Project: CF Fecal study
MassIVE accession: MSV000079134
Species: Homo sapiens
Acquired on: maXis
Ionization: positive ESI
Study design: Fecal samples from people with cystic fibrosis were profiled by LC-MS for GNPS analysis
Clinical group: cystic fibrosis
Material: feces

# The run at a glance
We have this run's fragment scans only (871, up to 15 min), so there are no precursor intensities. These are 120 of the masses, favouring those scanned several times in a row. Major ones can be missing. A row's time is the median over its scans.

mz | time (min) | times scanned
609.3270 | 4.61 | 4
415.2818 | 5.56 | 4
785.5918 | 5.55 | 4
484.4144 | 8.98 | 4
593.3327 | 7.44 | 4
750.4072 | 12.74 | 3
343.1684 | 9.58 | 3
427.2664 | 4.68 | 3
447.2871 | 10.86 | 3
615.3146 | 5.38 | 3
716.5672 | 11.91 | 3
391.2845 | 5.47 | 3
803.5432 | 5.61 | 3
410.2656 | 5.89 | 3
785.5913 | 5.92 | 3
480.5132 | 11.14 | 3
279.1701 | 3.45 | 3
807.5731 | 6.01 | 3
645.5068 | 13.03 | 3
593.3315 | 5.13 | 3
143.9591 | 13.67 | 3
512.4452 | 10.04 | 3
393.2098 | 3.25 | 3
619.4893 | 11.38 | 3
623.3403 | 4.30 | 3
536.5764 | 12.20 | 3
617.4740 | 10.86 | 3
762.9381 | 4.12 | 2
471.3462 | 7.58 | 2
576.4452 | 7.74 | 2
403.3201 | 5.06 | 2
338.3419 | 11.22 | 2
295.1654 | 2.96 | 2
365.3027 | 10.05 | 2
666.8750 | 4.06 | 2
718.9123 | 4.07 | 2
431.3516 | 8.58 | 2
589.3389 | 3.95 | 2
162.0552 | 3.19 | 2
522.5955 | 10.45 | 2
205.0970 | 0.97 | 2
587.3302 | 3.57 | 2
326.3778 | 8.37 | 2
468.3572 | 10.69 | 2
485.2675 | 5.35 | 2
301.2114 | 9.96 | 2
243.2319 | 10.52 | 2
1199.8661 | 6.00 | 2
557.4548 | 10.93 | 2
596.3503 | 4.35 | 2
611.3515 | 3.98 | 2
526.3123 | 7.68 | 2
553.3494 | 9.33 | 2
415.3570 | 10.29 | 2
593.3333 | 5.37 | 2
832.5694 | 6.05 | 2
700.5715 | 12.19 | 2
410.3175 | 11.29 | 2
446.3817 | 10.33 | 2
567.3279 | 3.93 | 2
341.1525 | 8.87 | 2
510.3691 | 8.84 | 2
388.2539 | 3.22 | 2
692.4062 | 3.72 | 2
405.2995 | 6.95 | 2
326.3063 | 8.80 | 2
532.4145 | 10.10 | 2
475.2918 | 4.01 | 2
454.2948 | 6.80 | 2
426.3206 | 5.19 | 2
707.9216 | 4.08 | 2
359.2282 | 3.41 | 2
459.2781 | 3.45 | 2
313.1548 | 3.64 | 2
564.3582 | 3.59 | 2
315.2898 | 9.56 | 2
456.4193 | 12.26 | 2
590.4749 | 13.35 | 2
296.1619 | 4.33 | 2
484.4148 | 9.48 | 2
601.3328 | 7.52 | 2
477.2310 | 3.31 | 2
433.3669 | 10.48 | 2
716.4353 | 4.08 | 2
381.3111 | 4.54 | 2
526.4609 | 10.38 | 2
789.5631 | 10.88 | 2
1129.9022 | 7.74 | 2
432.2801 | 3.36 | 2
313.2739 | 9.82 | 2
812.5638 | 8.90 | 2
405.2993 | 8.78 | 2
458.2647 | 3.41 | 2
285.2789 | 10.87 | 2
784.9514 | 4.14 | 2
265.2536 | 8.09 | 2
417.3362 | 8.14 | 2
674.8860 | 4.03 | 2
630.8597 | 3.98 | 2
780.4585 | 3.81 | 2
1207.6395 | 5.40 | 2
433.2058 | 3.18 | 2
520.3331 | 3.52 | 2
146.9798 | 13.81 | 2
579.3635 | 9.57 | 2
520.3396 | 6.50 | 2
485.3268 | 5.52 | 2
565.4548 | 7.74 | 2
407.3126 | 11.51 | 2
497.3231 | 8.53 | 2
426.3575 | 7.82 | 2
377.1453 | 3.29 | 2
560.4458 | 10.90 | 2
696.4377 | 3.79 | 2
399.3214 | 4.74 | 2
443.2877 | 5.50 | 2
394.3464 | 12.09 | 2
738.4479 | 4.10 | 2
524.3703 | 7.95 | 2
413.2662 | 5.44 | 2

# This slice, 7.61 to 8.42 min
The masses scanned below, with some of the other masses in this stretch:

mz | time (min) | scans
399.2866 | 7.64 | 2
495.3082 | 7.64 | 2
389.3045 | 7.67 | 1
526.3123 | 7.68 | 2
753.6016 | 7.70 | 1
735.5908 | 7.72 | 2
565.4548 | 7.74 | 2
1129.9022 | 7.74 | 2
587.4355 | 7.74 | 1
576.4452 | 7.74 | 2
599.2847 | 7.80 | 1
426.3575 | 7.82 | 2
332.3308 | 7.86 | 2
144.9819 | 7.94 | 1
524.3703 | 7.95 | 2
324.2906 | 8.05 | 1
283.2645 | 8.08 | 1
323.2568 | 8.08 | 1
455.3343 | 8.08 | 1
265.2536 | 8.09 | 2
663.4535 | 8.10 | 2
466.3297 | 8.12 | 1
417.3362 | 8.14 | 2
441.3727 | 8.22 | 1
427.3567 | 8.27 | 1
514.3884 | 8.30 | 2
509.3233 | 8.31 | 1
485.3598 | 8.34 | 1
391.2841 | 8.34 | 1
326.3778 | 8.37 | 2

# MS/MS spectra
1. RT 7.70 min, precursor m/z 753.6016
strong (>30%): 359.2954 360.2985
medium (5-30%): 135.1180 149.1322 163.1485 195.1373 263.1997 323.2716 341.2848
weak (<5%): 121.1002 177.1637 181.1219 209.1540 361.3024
Composition C48H81O6+; not identified further. Estimated probability 1.00. Likely class: Steroids and steroid derivatives.
Annotated peaks:
m/z 359.2954 C24H39O2+
m/z 341.2848 C24H37O+
m/z 323.2716 C24H35+
m/z 263.1997 C17H27O2+
m/z 209.1540 C13H21O2+
m/z 195.1373 C12H19O2+
m/z 181.1219 C11H17O2+
m/z 177.1637 C13H21+
m/z 163.1485 C12H19+
m/z 149.1322 C11H17+
m/z 121.1002 C9H13+

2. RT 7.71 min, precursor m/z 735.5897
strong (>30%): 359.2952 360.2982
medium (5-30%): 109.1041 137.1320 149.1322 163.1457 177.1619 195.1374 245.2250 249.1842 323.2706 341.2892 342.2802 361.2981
Tentatively CC(CCC(=O)OC1CCC2(C)C(CCC3C2CCC2(C)C(C(C)CCC(=O)O)CCC32)C1)C1CCC2C3CCC4CC(O)CCC4(C)C3CCC12C or a related isomer (C48H78O5, [M+H]+). A better scan would help confirm this. Estimated probability 0.50.
Annotated peaks:
m/z 359.2952 C24H39O2+
m/z 249.1842 C16H25O2+
m/z 245.2250 C18H29+
m/z 195.1374 C12H19O2+
m/z 149.1322 C11H17+
m/z 137.1320 C10H17+
Ranked candidates for C48H78O5 [M+H]+:
CC(CCC(=O)OC1CCC2(C)C(CCC3C2CCC2(C)C(C(C)CCC(=O)O)CCC32)C1)C1CCC2C3CCC4CC(O)CCC4(C)C3CCC12C 0.18
CC(CCC(=O)OC(=O)CCC(C)C1CCC2C3CCC4CC(O)CCC4(C)C3CCC12C)C1CCC2C3CCC4CC(O)CCC4(C)C3CCC12C 0.03
none of these 0.79

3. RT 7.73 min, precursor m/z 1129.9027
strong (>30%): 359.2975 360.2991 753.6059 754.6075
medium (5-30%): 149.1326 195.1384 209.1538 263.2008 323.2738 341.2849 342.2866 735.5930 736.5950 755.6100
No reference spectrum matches. Formula: undetermined. By mass alone: 149.1326 C11H17+.

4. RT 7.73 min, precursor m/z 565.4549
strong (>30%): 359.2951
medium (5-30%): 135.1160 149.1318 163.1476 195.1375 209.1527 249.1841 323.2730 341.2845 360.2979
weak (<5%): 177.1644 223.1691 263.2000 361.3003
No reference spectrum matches. Formula: undetermined. By mass alone: 163.1476 C12H19+, 149.1318 C11H17+, 135.1160 C10H15+.

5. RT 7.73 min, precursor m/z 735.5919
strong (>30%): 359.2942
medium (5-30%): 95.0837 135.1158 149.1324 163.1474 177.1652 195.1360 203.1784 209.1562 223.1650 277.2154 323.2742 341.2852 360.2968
Tentatively CC(CCC(=O)OC1CCC2(C)C(CCC3C2CCC2(C)C(C(C)CCC(=O)O)CCC32)C1)C1CCC2C3CCC4CC(O)CCC4(C)C3CCC12C or a related isomer (C48H78O5, [M+H]+). Estimated probability 0.51.
Annotated peaks:
m/z 359.2942 C24H39O2+
m/z 341.2852 C24H37O+
m/z 323.2742 C24H35+
m/z 277.2154 C18H29O2+
m/z 203.1784 C15H23+
m/z 163.1474 C12H19+
m/z 149.1324 C11H17+
m/z 135.1158 C10H15+
Ranked candidates for C48H78O5 [M+H]+:
CC(CCC(=O)OC1CCC2(C)C(CCC3C2CCC2(C)C(C(C)CCC(=O)O)CCC32)C1)C1CCC2C3CCC4CC(O)CCC4(C)C3CCC12C 0.25
CC(CCC(=O)OC(=O)CCC(C)C1CCC2C3CCC4CC(O)CCC4(C)C3CCC12C)C1CCC2C3CCC4CC(O)CCC4(C)C3CCC12C 0.04
none of these 0.71

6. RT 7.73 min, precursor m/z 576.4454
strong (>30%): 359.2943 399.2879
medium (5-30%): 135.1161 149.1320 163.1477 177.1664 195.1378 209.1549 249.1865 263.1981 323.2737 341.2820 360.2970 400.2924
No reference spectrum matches. Formula: undetermined. By mass alone: 163.1477 C12H19+, 149.1320 C11H17+, 135.1161 C10H15+.

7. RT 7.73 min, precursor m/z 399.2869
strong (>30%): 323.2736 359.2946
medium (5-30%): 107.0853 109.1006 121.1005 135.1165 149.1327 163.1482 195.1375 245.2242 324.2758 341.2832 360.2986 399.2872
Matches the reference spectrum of Lithocholic acid. Formula C24H40O3, ion [M+Na]+, structure C1CC2C3CCC4CC(O)CCC4(C)C3CCC2(C)C1C(C)CCC(=O)O. Belongs to Steroids and steroid derivatives.
Annotated peaks:
m/z 399.2872 C24H40NaO3+ precursor
m/z 359.2946 C24H39O2+ loss of HNaO
m/z 341.2832 C24H37O+
m/z 323.2736 C24H35+
m/z 195.1375 C12H19O2+
m/z 163.1482 C12H19+
m/z 149.1327 C11H17+
m/z 135.1165 C10H15+
m/z 121.1005 C9H13+
m/z 109.1006 C8H13+
m/z 107.0853 C8H11+

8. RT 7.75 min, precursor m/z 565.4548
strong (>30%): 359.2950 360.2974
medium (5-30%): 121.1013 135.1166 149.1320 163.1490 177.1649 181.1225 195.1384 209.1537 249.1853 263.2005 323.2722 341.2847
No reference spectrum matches. Formula: undetermined. By mass alone: 149.1320 C11H17+, 135.1166 C10H15+, 121.1013 C9H13+.

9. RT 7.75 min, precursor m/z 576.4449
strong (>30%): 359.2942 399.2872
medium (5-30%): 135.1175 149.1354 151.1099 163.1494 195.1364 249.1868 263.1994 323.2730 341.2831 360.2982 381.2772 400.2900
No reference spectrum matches. Formula: undetermined. By mass alone: 135.1175 C10H15+.

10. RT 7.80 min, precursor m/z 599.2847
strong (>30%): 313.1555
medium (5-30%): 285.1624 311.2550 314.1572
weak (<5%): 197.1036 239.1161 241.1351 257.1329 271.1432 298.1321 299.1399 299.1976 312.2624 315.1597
Likely formula C34H38N4O6 ([M+H]+, ion C34H39N4O6+). Estimated probability 0.89. Likely class: Tetrapyrroles and derivatives.
Annotated peaks:
m/z 313.1555 C18H21N2O3+
m/z 299.1399 C17H19N2O3+
m/z 285.1624 C22H21+
Ranked candidates for C34H38N4O6 [M+H]+:
C=CC1=C(C)C(=Cc2[nH]c(Cc3[nH]c(C=C4NC(=O)C(C)=C4C=C)c(C)c3CCC(=O)O)c(CCC(=O)OC)c2C)NC1=O 0.21
C=CC1=C(C)C(=Cc2[nH]c(Cc3[nH]c(C=C4NC(=O)C(C)=C4C=C)c(C)c3CCC(=O)OC)c(CCC(=O)O)c2C)NC1=O 0.07
C=CC1=C(C)C(=O)NC1=Cc1[nH]c(Cc2[nH]c(C=C3NC(=O)C(C)=C3C=C)c(C)c2CCC(=O)OC)c(CCC(=O)O)c1C 0.07
COc1cc(-c2ccc(N(C)CCN(C)c3ccc(-c4cc(OC)c(C(C)=O)c(OC)c4)nc3)cn2)cc(OC)c1C(C)=O 0.06
C=CC1=C(C)C(=Cc2[nH]c(Cc3[nH]c(C=C4NC(=O)C(C=C)=C4C)c(C)c3CCC(=O)OC)c(CCC(=O)O)c2C)NC1=O 0.04
none of these 0.55

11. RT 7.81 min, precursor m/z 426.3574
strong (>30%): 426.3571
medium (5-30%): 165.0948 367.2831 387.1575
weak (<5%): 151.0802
Best ion formula, uncertain: C25H48NO4+.

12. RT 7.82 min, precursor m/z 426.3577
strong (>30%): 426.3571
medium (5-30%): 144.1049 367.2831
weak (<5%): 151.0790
Best ion formula, uncertain: C25H48NO4+.

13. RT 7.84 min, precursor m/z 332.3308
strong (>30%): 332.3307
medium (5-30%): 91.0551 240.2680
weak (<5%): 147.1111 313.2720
Benzyl-dimethyl-tetradecylammonium, CCCCCCCCCCCCCC[N+](C)(C)Cc1ccccc1 or a close isomer (C23H42N, [M]+). Estimated probability 0.91. Likely class: Benzene and substituted derivatives.
Annotated peaks:
m/z 332.3307 C23H42N+ precursor
m/z 240.2680 C16H34N+ loss of C7H8
m/z 91.0551 C7H7+
Ranked candidates:
Benzyl-dimethyl-tetradecylammonium, CCCCCCCCCCCCCC[N+](C)(C)Cc1ccccc1 as [M]+ 0.44
N-benzyl-14-methylpentadecan-1-amine, CC(C)CCCCCCCCCCCCCNCc1ccccc1 as [M+H]+ 0.06
N-benzylhexadecan-1-amine, CCCCCCCCCCCCCCCCNCc1ccccc1 as [M+H]+ 0.05
none of these 0.45

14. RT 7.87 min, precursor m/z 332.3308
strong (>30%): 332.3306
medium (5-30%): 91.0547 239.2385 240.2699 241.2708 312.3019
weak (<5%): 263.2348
Composition C23H42N+; not identified further. A better scan would help confirm this.

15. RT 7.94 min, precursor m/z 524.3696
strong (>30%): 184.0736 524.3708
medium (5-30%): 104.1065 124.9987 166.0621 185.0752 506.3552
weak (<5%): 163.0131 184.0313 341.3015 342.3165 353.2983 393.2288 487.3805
Level 3: LPC 18:0 | C26H54NO7P | [M+H]+.
Annotated peaks:
m/z 524.3708 C26H55NO7P+ precursor
m/z 184.0736 C5H15NO4P+
m/z 166.0621 C5H13NO3P+
m/z 104.1065 C5H14NO+

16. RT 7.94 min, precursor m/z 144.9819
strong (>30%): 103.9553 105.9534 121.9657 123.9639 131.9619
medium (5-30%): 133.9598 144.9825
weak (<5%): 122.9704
Reads as inorganic or metal-containing ion. Estimated probability 0.80.

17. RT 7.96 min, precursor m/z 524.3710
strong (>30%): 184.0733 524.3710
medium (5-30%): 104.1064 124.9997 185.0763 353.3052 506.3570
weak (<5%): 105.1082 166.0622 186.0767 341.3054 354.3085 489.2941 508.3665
Fragments are those of a lysophosphatidylcholine. Mass fits LPC 18:0, C26H54NO7P, as [M+H]+.
Annotated peaks:
m/z 524.3710 C26H55NO7P+ precursor
m/z 353.3052 C22H41O3+
m/z 184.0733 C5H15NO4P+
m/z 124.9997 C2H6O4P+
m/z 104.1064 C5H14NO+

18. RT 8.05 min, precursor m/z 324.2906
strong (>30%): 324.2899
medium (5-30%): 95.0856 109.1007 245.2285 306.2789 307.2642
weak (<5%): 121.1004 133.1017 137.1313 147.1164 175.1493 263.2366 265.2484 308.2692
Likely formula C20H37NO2 ([M+H]+, ion C20H38NO2+). Estimated probability 0.93.
Annotated peaks:
m/z 324.2899 C20H38NO2+ precursor
m/z 307.2642 C20H35O2+ loss of NH3
m/z 306.2789 C20H36NO+ loss of H2O
m/z 263.2366 C18H31O+ loss of C2H7NO
m/z 147.1164 C11H15+
m/z 133.1017 C10H13+
m/z 121.1004 C9H13+
m/z 109.1007 C8H13+
m/z 95.0856 C7H11+

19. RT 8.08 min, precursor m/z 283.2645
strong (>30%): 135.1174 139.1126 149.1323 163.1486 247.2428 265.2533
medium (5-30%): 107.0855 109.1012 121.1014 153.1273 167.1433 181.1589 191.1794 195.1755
Composition C18H35O2+; not identified further. Estimated probability 1.00.
Annotated peaks:
m/z 265.2533 C18H33O+ loss of H2O
m/z 247.2428 C18H31+ loss of 2 H2O
m/z 181.1589 C12H21O+ loss of C6H14O
m/z 167.1433 C11H19O+ loss of C7H16O
m/z 153.1273 C10H17O+ loss of C8H18O
m/z 149.1323 C11H17+
m/z 139.1126 C9H15O+ loss of C9H20O
m/z 135.1174 C10H15+
m/z 121.1014 C9H13+
m/z 109.1012 C8H13+ loss of C10H22O2
m/z 107.0855 C8H11+

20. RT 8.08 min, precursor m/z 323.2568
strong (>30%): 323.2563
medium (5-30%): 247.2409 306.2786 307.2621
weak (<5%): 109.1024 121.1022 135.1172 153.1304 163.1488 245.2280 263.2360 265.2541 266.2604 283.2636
Best ion formula, uncertain: C20H35O3+. A better scan would help confirm this.

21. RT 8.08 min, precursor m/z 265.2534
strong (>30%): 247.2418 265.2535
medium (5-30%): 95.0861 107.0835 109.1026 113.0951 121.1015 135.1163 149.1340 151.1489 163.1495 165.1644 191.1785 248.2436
Likely formula C18H34O2 ([M+H-H2O]+, ion C18H33O+). A better scan would help confirm this. Estimated probability 0.78.
Annotated peaks:
m/z 265.2535 C18H33O+ precursor
m/z 247.2418 C18H31+ loss of H2O
m/z 191.1785 C14H23+ loss of C4H10O
m/z 165.1644 C12H21+ loss of C6H12O
m/z 151.1489 C11H19+ loss of C7H14O
m/z 135.1163 C10H15+ loss of C8H18O
m/z 121.1015 C9H13+ loss of C9H20O
m/z 113.0951 C7H13O+ loss of C11H20
m/z 95.0861 C7H11+ loss of C11H22O

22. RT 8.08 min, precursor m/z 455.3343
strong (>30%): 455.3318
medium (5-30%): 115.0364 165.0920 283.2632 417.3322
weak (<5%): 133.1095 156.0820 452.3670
Best ion formula, uncertain: C24H48NaO6+. A better scan would help confirm this.

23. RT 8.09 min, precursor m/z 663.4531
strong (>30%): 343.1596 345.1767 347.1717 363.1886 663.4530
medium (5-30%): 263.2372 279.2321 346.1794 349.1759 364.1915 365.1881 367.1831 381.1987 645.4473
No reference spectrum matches. Formula: undetermined.

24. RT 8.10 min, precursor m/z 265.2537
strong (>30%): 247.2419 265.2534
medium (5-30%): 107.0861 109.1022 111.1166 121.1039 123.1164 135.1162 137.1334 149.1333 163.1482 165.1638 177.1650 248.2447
Composition C18H33O+; not identified further. Estimated probability 0.97.
Annotated peaks:
m/z 265.2534 C18H33O+ precursor
m/z 247.2419 C18H31+ loss of H2O
m/z 165.1638 C12H21+ loss of C6H12O
m/z 163.1482 C12H19+ loss of C6H14O
m/z 149.1333 C11H17+ loss of C7H16O
m/z 135.1162 C10H15+ loss of C8H18O
m/z 123.1164 C9H15+ loss of C9H18O
m/z 111.1166 C8H15+ loss of C10H18O
m/z 107.0861 C8H11+ loss of C10H22O

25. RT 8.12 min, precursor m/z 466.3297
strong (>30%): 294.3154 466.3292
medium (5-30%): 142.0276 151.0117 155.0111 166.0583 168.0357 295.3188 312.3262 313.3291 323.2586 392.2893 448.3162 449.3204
Tentatively the lipid LPE O-18:1 (C23H48NO6P, [M+H]+). A better scan would help confirm this. Estimated probability 0.67.
Annotated peaks:
m/z 466.3292 C23H49NO6P+ precursor
m/z 448.3162 C23H47NO5P+ loss of H2O
m/z 323.2586 C20H35O3+
m/z 312.3262 C20H42NO+ loss of C3H7O5P
m/z 294.3154 C20H40N+ loss of C3H9O6P
m/z 155.0111 C3H8O5P+

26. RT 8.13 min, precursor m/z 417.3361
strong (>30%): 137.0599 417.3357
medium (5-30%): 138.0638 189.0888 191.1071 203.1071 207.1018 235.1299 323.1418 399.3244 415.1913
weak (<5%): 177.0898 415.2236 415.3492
Composition C27H45O3+; not identified further. A better scan would help confirm this. Estimated probability 0.92.
Annotated peaks:
m/z 417.3357 C27H45O3+ precursor
m/z 399.3244 C27H43O2+ loss of H2O
m/z 207.1018 C12H15O3+
m/z 203.1071 C13H15O2+
m/z 191.1071 C12H15O2+
m/z 137.0599 C8H9O2+

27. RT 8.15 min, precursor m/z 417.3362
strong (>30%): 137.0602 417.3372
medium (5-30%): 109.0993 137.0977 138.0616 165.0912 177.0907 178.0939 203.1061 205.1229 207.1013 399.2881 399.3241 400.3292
Best ion formula, uncertain: C27H45O3+. Estimated probability 0.88.
Annotated peaks:
m/z 417.3372 C27H45O3+ precursor
m/z 399.3241 C27H43O2+ loss of H2O
m/z 207.1013 C12H15O3+
m/z 205.1229 C13H17O2+
m/z 203.1061 C13H15O2+
m/z 177.0907 C11H13O2+
m/z 165.0912 C10H13O2+
m/z 137.0602 C8H9O2+

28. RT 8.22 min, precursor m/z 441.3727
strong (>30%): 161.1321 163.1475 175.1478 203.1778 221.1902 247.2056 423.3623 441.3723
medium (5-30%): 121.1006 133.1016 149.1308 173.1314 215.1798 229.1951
Composition C30H49O2+; not identified further. Estimated probability 1.00. Likely class: Prenol lipids.
Annotated peaks:
m/z 441.3723 C30H49O2+ precursor
m/z 423.3623 C30H47O+ loss of H2O
m/z 247.2056 C17H27O+ loss of C13H22O
m/z 229.1951 C17H25+
m/z 221.1902 C15H25O+
m/z 215.1798 C16H23+
m/z 175.1478 C13H19+
m/z 173.1314 C13H17+
m/z 163.1475 C12H19+
m/z 161.1321 C12H17+
m/z 133.1016 C10H13+
m/z 121.1006 C9H13+

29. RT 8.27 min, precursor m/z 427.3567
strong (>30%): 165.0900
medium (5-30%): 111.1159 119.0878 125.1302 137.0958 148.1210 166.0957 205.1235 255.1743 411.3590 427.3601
Composition C29H47O2+; not identified further. Estimated probability 0.97. Likely class: Prenol lipids. A better scan would help confirm this.
Annotated peaks:
m/z 427.3601 C29H47O2+ precursor
m/z 255.1743 C18H23O+ loss of C11H24O
m/z 165.0900 C10H13O2+
m/z 137.0958 C9H13O+
m/z 111.1159 C8H15+
Ranked candidates for C29H46O2 [M+H]+:
CC(C)=CCCC(C)=CCCC(C)CCCC1(C)CCc2c(C)c(O)c(C)c(C)c2O1 0.42
CC(C)=CCCC(C)=CCCC(C)=CCCC(C)CCc1c(C)c(O)c(C)c(C)c1O 0.06
none of these 0.52

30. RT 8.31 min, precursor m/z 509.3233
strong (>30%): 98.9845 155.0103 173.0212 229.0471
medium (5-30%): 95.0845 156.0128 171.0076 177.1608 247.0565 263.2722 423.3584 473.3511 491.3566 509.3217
Tentatively the lipid LPG O-19:2 (C25H49O8P, [M+H]+). Estimated probability 0.64.
Annotated peaks:
m/z 509.3217 C25H50O8P+ precursor
m/z 263.2722 C19H35+
m/z 247.0565 C6H16O8P+
m/z 229.0471 C6H14O7P+
m/z 173.0212 C3H10O6P+
m/z 155.0103 C3H8O5P+
m/z 98.9845 H4O4P+
m/z 95.0845 C7H11+

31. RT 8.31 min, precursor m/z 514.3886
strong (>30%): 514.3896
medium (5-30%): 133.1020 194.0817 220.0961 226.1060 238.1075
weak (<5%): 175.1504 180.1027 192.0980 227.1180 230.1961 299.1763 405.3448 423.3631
Best ion formula, uncertain: C32H52NO4+. Estimated probability 0.66.
Annotated peaks:
m/z 514.3896 C32H52NO4+ precursor
m/z 423.3631 C30H47O+ loss of C2H5NO3
m/z 238.1075 C12H16NO4+
m/z 226.1060 C11H16NO4+
m/z 220.0961 C12H14NO3+
m/z 194.0817 C10H12NO3+
m/z 180.1027 C10H14NO2+
m/z 133.1020 C10H13+

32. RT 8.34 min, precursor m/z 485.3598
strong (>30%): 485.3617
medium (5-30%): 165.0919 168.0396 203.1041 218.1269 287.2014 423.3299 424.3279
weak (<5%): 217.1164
Best ion formula, uncertain: C29H50NaO4+. This ion alone may not settle the call.

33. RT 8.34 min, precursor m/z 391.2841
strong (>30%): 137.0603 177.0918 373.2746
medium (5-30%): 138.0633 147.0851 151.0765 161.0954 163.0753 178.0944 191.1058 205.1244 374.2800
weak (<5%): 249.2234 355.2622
Composition C24H39O4+; not identified further. Estimated probability 0.99.
Annotated peaks:
m/z 373.2746 C24H37O3+ loss of H2O
m/z 355.2622 C24H35O2+ loss of 2 H2O
m/z 191.1058 C12H15O2+
m/z 177.0918 C11H13O2+
m/z 163.0753 C10H11O2+
m/z 161.0954 C11H13O+
m/z 137.0603 C8H9O2+

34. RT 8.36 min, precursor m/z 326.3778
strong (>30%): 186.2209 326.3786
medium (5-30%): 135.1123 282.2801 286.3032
Tentatively Didecyl-dimethylammonium, CCCCCCCCCC[N+](C)(C)CCCCCCCCCC or a related isomer (C22H48N, [M]+). Estimated probability 0.68. Likely class: Organonitrogen compounds.
Annotated peaks:
m/z 326.3786 C22H48N+ precursor
m/z 186.2209 C12H28N+ loss of C10H20

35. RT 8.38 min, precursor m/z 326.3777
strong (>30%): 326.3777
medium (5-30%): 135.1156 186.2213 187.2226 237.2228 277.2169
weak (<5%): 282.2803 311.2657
Tentatively Didecyl-dimethylammonium, CCCCCCCCCC[N+](C)(C)CCCCCCCCCC or a related isomer (C22H48N, [M]+).

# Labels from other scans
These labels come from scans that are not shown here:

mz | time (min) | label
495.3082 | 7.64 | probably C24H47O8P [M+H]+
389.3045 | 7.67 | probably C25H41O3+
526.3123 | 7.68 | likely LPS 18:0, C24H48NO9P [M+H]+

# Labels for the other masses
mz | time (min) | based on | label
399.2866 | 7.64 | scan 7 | putatively Lithocholic acid, C24H40O3 [M+Na]+
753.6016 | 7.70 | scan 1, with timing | probably [2M+H]+ of the molecule that gives 399.2866 (putatively Lithocholic acid)
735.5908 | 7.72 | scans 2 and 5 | tentatively CC(CCC(=O)OC1CCC2(C)C(CCC3C2CCC2(C)C(C(C)CCC(=O)O)CCC32)C1)C1CCC2C3CCC4CC(O)CCC4(C)C3CCC12C or an isomer, C48H78O5 [M+H]+
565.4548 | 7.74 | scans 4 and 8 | no label
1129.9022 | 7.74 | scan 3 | no label
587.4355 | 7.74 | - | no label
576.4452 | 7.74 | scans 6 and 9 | no label
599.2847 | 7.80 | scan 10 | probably C34H38N4O6 [M+H]+
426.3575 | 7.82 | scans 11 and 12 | tentatively C25H48NO4+
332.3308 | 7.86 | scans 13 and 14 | Benzyl-dimethyl-tetradecylammonium or an isomer, C23H42N [M]+, usually a lab contaminant
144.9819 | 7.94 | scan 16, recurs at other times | probably an inorganic or metal-containing ion (perhaps background, or a peak's tail)
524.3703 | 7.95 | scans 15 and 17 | LPC 18:0, C26H54NO7P [M+H]+
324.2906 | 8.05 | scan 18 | probably C20H37NO2 [M+H]+
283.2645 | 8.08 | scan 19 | C18H35O2+
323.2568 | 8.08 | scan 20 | tentatively C20H35O3+
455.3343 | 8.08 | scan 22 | tentatively C24H48NaO6+
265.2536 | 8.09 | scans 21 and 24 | probably C18H34O2 [M+H-H2O]+
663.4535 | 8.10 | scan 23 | no label
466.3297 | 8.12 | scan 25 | tentatively LPE O-18:1, C23H48NO6P [M+H]+
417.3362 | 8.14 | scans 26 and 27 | probably C27H45O3+
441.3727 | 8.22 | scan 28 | C30H49O2+
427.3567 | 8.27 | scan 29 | probably C29H47O2+
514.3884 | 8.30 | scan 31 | tentatively C32H52NO4+
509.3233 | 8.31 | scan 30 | tentatively LPG O-19:2, C25H49O8P [M+H]+
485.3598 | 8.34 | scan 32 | tentatively C29H50NaO4+
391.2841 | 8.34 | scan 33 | C24H39O4+
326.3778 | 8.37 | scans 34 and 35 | tentatively Didecyl-dimethylammonium or an isomer, C22H48N [M]+, usually a lab contaminant

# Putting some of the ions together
- At 7.64 min, 2 masses probably come from one molecule, putatively Lithocholic acid (C24H40O3): 399.2866 [M+Na]+ and 753.6016 [2M+H]+.